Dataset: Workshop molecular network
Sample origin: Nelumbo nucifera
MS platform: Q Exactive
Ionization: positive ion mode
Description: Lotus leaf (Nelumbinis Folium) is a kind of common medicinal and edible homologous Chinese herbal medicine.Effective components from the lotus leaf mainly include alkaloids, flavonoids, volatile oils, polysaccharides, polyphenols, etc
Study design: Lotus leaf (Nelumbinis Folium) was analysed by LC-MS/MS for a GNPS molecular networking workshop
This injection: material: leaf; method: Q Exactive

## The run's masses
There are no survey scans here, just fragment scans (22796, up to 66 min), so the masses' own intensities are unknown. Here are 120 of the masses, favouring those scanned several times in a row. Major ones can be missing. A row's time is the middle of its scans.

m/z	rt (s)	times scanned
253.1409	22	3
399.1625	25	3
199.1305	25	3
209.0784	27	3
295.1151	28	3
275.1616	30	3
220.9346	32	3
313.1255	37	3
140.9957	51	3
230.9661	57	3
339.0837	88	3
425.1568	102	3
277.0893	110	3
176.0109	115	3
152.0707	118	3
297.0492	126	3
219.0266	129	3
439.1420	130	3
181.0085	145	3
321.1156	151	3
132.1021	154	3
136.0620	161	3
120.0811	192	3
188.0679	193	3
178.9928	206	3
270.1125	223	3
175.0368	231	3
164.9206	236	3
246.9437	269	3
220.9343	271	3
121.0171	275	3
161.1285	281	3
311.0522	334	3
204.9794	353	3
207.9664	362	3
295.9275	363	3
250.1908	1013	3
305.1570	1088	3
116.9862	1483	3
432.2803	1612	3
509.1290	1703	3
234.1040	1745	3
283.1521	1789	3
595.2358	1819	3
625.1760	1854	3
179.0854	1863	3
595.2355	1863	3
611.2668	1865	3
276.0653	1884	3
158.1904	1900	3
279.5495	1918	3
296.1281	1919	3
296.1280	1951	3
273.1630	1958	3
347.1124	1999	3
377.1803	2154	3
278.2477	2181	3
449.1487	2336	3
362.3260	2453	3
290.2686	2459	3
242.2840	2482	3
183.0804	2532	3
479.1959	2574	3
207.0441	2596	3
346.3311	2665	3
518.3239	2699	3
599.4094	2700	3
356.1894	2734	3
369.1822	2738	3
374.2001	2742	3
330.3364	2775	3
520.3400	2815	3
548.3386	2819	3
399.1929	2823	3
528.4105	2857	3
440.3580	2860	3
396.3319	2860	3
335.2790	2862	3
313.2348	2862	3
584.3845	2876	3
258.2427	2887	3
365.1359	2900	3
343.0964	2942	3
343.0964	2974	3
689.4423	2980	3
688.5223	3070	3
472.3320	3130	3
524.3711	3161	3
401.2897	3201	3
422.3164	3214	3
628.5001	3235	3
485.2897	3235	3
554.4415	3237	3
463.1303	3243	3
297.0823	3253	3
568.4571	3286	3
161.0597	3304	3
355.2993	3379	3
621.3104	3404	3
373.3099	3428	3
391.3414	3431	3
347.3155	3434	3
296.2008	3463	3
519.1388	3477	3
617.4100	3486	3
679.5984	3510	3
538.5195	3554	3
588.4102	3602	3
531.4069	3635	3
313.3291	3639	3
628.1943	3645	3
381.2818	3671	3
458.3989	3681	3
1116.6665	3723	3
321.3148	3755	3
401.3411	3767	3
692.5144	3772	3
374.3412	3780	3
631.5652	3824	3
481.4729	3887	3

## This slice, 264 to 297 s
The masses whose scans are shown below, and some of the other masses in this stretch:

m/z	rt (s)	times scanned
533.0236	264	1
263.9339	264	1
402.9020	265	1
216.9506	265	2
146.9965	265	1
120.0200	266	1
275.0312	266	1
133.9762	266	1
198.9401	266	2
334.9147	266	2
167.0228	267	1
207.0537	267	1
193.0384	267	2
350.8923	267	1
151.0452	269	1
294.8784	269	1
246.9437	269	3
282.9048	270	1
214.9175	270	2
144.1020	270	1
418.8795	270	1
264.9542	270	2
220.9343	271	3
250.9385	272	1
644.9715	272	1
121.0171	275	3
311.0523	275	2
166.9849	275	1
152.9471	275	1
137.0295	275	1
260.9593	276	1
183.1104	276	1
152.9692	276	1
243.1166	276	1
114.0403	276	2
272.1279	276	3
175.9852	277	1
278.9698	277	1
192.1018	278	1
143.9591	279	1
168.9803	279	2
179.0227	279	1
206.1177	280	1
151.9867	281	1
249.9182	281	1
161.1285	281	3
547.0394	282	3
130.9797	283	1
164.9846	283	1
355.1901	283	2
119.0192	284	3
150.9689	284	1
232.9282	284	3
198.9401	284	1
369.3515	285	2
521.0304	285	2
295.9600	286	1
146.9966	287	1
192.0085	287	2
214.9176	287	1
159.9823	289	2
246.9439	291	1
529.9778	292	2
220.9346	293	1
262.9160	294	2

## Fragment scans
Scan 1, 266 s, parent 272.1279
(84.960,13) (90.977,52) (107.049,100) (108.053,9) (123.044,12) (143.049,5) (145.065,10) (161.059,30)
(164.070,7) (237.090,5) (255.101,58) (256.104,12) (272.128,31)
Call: Composition C16H18NO3+; not identified further. Confidence 1.00.
Peaks:
  m/z 107.049 C7H7O+
  m/z 123.044 C7H7O2+
  m/z 143.049 C10H7O+
  m/z 145.065 C10H9O+
  m/z 161.059 C10H9O2+
  m/z 164.070 C9H10NO2+
  m/z 237.090 C16H13O2+
  m/z 255.101 C16H15O3+
  m/z 272.128 C16H18NO3+ precursor

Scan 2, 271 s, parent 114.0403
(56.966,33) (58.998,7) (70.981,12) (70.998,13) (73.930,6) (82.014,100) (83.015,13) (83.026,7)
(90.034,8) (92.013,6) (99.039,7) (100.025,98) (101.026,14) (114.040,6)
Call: Likely magnesium adduct ion: MgC3H8NO2+. Confidence 0.73.

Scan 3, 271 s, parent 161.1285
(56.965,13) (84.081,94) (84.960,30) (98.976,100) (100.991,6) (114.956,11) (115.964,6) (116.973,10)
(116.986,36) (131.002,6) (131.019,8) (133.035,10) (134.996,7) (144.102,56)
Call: Composition C7H17N2O2+; not identified further. Much of the strong signal is not assigned to this ion.

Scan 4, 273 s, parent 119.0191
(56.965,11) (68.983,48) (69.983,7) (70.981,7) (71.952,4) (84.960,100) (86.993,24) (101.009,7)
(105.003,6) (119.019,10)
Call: Likely magnesium adduct ion: MgC2H7O4+. Confidence 0.71.

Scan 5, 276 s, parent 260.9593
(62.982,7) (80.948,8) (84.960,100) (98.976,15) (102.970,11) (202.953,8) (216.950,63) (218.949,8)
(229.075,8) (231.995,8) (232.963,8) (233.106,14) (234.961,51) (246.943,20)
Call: Likely inorganic or metal-containing ion. Confidence 0.65.

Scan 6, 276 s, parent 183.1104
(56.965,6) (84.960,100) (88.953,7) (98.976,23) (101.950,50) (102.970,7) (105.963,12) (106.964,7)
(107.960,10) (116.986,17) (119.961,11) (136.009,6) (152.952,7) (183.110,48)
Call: Composition C7H16N2NaO2+; not identified further. Another ion of the same compound would help confirm this. Much of the strong signal is not assigned to this ion.

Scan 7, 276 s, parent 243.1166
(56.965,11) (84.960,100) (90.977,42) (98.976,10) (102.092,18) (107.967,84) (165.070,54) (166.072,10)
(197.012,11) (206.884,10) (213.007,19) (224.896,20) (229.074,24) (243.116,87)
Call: Mass differences fit C6H6 to 165.070. Fragments with one fitting formula: 102.092 C5H12NO+.

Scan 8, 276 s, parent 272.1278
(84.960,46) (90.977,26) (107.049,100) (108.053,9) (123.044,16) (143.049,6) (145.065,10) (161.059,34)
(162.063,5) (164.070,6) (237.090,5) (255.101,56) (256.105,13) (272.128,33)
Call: Composition C16H18NO3+; not identified further. A better scan would help confirm this. Confidence 0.98.
Peaks:
  m/z 107.049 C7H7O+
  m/z 123.044 C7H7O2+
  m/z 143.049 C10H7O+
  m/z 145.065 C10H9O+
  m/z 161.059 C10H9O2+
  m/z 164.070 C9H10NO2+
  m/z 255.101 C16H15O3+
  m/z 272.128 C16H18NO3+ precursor

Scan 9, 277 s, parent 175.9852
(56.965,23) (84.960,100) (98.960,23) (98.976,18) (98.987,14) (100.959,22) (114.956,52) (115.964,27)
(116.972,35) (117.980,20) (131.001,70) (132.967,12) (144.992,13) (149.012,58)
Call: Likely inorganic or metal-containing ion. Confidence 0.80.

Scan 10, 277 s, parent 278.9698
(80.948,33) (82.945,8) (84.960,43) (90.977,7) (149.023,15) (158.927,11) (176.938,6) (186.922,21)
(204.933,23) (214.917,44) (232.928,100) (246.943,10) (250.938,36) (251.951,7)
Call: Likely inorganic or metal-containing ion. Confidence 0.80.

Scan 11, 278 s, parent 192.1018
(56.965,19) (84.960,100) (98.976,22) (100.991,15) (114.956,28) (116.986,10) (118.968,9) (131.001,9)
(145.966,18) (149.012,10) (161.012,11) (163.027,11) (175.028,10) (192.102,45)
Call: Tentative composition C11H14NO2+. Much of the strong signal is not assigned to this ion.

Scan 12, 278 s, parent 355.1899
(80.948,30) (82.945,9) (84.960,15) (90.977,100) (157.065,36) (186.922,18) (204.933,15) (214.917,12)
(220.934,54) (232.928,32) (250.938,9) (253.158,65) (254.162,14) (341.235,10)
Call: C22H27O4+; most likely C22H26O4 as [M+H]+. No structure assigned. Much of the strong signal is not assigned to this ion.

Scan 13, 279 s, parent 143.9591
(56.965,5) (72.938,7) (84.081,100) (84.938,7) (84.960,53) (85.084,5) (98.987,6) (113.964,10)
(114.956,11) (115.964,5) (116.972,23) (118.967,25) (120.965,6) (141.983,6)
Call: Likely inorganic or metal-containing ion. Confidence 0.65.

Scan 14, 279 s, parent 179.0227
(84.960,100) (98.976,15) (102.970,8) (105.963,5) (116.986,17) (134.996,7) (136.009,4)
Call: Likely inorganic or metal-containing ion. Confidence 0.65.

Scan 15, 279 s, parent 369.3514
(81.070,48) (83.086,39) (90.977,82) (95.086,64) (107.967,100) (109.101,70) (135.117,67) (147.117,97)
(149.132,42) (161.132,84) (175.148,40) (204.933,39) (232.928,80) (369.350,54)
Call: Composition C27H45+; not identified further. Confidence 1.00. Class: Steroids and steroid derivatives.
Peaks:
  m/z 81.070 C6H9+
  m/z 83.086 C6H11+
  m/z 95.086 C7H11+
  m/z 109.101 C8H13+
  m/z 135.117 C10H15+
  m/z 147.117 C11H15+
  m/z 149.132 C11H17+
  m/z 161.132 C12H17+
  m/z 175.148 C13H19+
  m/z 369.350 C27H45+ precursor

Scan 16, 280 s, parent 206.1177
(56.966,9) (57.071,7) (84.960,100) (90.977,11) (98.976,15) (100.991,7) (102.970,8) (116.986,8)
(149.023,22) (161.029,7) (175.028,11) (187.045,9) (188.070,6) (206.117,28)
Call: Tentative composition C12H16NO2+. Much of the strong signal is not assigned to this ion.

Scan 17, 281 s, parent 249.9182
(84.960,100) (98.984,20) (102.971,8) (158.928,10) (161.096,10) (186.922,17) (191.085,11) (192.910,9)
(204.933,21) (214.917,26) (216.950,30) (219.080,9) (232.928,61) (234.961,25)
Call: Likely inorganic or metal-containing ion. Confidence 0.80.

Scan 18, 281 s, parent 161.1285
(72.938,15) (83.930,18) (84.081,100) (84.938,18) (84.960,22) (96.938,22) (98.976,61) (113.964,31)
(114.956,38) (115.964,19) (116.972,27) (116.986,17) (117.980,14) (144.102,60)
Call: Composition C7H17N2O2+; not identified further. Much of the strong signal is not assigned to this ion.

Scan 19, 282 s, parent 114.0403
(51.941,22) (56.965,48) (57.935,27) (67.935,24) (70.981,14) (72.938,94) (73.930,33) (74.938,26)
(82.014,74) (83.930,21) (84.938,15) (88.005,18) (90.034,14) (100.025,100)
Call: Likely magnesium adduct ion: MgC3H8NO2+. Confidence 0.73.

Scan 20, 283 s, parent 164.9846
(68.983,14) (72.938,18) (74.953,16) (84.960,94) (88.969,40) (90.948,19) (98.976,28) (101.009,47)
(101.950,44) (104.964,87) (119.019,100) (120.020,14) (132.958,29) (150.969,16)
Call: Likely inorganic or metal-containing ion. A better scan would help confirm this. Confidence 0.78.

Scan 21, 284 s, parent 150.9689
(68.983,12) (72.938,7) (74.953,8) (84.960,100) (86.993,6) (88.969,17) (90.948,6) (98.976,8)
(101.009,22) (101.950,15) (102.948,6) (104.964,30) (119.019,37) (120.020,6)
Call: Likely inorganic or metal-containing ion. Confidence 0.80.

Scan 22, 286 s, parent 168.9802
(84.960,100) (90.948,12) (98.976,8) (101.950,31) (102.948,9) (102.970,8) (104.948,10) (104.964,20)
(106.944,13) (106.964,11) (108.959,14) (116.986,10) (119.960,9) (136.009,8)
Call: Likely inorganic or metal-containing ion. Confidence 0.80.

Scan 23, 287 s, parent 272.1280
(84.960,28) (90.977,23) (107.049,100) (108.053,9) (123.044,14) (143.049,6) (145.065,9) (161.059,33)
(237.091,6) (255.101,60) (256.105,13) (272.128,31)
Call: Level 3: C16H17NO3 | [M+H]+ | Higenamine or isomer | Oc1ccc(CC2NCCc3cc(O)c(O)cc32)cc1. (Isoquinolines and derivatives).
Peaks:
  m/z 107.049 C7H7O+
  m/z 123.044 C7H7O2+
  m/z 143.049 C10H7O+
  m/z 145.065 C10H9O+
  m/z 161.059 C10H9O2+
  m/z 237.091 C16H13O2+
  m/z 255.101 C16H15O3+
  m/z 272.128 C16H18NO3+ precursor

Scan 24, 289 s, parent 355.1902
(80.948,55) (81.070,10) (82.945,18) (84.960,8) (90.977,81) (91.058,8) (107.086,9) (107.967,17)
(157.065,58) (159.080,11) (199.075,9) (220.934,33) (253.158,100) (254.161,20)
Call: C22H27O4+; most likely C22H26O4 as [M+H]+. No structure assigned. Much of the strong signal is not assigned to this ion.

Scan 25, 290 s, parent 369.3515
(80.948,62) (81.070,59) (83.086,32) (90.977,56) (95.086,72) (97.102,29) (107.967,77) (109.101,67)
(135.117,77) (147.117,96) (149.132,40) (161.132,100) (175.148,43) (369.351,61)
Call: Composition C27H45+; not identified further. Confidence 1.00.
Peaks:
  m/z 81.070 C6H9+
  m/z 83.086 C6H11+
  m/z 95.086 C7H11+
  m/z 97.102 C7H13+
  m/z 109.101 C8H13+
  m/z 135.117 C10H15+
  m/z 147.117 C11H15+
  m/z 149.132 C11H17+
  m/z 161.132 C12H17+
  m/z 175.148 C13H19+
  m/z 369.351 C27H45+ precursor
Ranked candidates:
  Cholesterol, CC(C)CCCC(C)C1CCC2C3CC=C4CC(O)CCC4(C)C3CCC12C as [M+H-H2O]+ (17%)
  CCCCCCC(C)C1CCC2C3CC=C4CC(O)CCC4(C)C3CCC12C as [M+H-H2O]+ (10%)
  5-beta-cholestan-3-beta,6-beta-diol, CC(C)CCCC(C)C1CCC2C3CC(O)C4CC(O)CCC4(C)C3CCC12C as [M+H-2H2O]+ (7%)
  CC(C)CCCC(C)C1CCC2C3CCC4CC(O)CC(O)C4(C)C3CCC12C as [M+H-2H2O]+ (4%)
  5alpha-Hydroxycholesterol, CC(C)CCCC(C)C1CCC2C3CCC4(O)CC(O)CCC4(C)C3CCC12C as [M+H-2H2O]+ (3%)
  none of these (59%)

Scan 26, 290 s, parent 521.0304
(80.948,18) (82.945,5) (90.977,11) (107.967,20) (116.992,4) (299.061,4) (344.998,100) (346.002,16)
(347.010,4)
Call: Mass differences fit C6H8O6 to 344.998.

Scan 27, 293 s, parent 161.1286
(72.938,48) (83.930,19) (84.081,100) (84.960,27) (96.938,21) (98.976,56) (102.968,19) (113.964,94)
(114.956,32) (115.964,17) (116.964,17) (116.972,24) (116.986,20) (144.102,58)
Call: Composition C7H17N2O2+; not identified further. Much of the strong signal is not assigned to this ion.

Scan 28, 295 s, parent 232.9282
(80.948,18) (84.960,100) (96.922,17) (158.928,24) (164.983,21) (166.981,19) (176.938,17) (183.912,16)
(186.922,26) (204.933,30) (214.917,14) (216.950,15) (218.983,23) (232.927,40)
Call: Likely inorganic or metal-containing ion. Confidence 0.80.

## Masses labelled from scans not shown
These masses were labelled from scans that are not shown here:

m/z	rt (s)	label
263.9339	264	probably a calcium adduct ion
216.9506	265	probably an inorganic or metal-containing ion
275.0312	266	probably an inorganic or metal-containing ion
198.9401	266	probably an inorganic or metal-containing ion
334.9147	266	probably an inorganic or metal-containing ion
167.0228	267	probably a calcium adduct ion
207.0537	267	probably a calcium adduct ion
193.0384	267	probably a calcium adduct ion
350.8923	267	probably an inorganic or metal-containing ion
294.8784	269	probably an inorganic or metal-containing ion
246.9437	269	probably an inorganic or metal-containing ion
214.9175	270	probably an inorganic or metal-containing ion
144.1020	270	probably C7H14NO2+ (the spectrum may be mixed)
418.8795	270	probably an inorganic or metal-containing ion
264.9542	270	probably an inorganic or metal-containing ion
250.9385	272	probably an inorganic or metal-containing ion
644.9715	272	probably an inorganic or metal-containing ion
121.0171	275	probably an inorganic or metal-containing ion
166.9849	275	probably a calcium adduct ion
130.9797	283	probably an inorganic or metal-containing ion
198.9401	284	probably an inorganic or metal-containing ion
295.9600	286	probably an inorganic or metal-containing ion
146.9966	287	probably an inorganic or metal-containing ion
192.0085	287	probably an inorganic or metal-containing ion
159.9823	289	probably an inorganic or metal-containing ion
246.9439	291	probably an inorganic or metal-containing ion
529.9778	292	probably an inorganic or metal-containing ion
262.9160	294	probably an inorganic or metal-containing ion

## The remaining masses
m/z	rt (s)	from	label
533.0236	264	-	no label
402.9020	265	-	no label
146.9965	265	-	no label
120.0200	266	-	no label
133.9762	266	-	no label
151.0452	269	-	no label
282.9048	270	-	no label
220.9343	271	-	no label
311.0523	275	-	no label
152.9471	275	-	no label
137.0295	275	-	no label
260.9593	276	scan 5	probably an inorganic or metal-containing ion
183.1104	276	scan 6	probably C7H16N2NaO2+ (the spectrum may be mixed)
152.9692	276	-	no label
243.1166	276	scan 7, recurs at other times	no label (perhaps background, or a peak's tail)
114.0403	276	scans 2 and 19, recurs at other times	probably a magnesium adduct ion (perhaps background, or a peak's tail)
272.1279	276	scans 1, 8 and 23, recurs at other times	tentatively Higenamine or an isomer, C16H17NO3 [M+H]+ (perhaps background, or a peak's tail)
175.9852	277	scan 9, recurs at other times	probably an inorganic or metal-containing ion (perhaps background, or a peak's tail)
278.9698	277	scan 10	probably an inorganic or metal-containing ion
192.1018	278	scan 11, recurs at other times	tentatively C11H14NO2+ (the spectrum may be mixed) (perhaps background, or a peak's tail)
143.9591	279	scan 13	probably an inorganic or metal-containing ion
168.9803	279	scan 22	probably an inorganic or metal-containing ion
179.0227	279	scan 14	probably an inorganic or metal-containing ion
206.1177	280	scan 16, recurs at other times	tentatively C12H16NO2+ (the spectrum may be mixed) (perhaps background, or a peak's tail)
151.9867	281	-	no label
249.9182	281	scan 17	probably an inorganic or metal-containing ion
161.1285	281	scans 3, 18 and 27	probably C7H17N2O2+ (the spectrum may be mixed)
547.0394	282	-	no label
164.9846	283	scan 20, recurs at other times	probably an inorganic or metal-containing ion (perhaps background, or a peak's tail)
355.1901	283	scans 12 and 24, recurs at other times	probably C22H26O4 [M+H]+ (the spectrum may be mixed) (perhaps background, or a peak's tail)
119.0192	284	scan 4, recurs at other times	probably a magnesium adduct ion (perhaps background, or a peak's tail)
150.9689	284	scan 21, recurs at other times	probably an inorganic or metal-containing ion (perhaps background, or a peak's tail)
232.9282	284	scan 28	probably an inorganic or metal-containing ion
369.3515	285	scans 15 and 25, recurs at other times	C27H45+ (perhaps background, or a peak's tail)
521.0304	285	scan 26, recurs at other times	no label (perhaps background, or a peak's tail)
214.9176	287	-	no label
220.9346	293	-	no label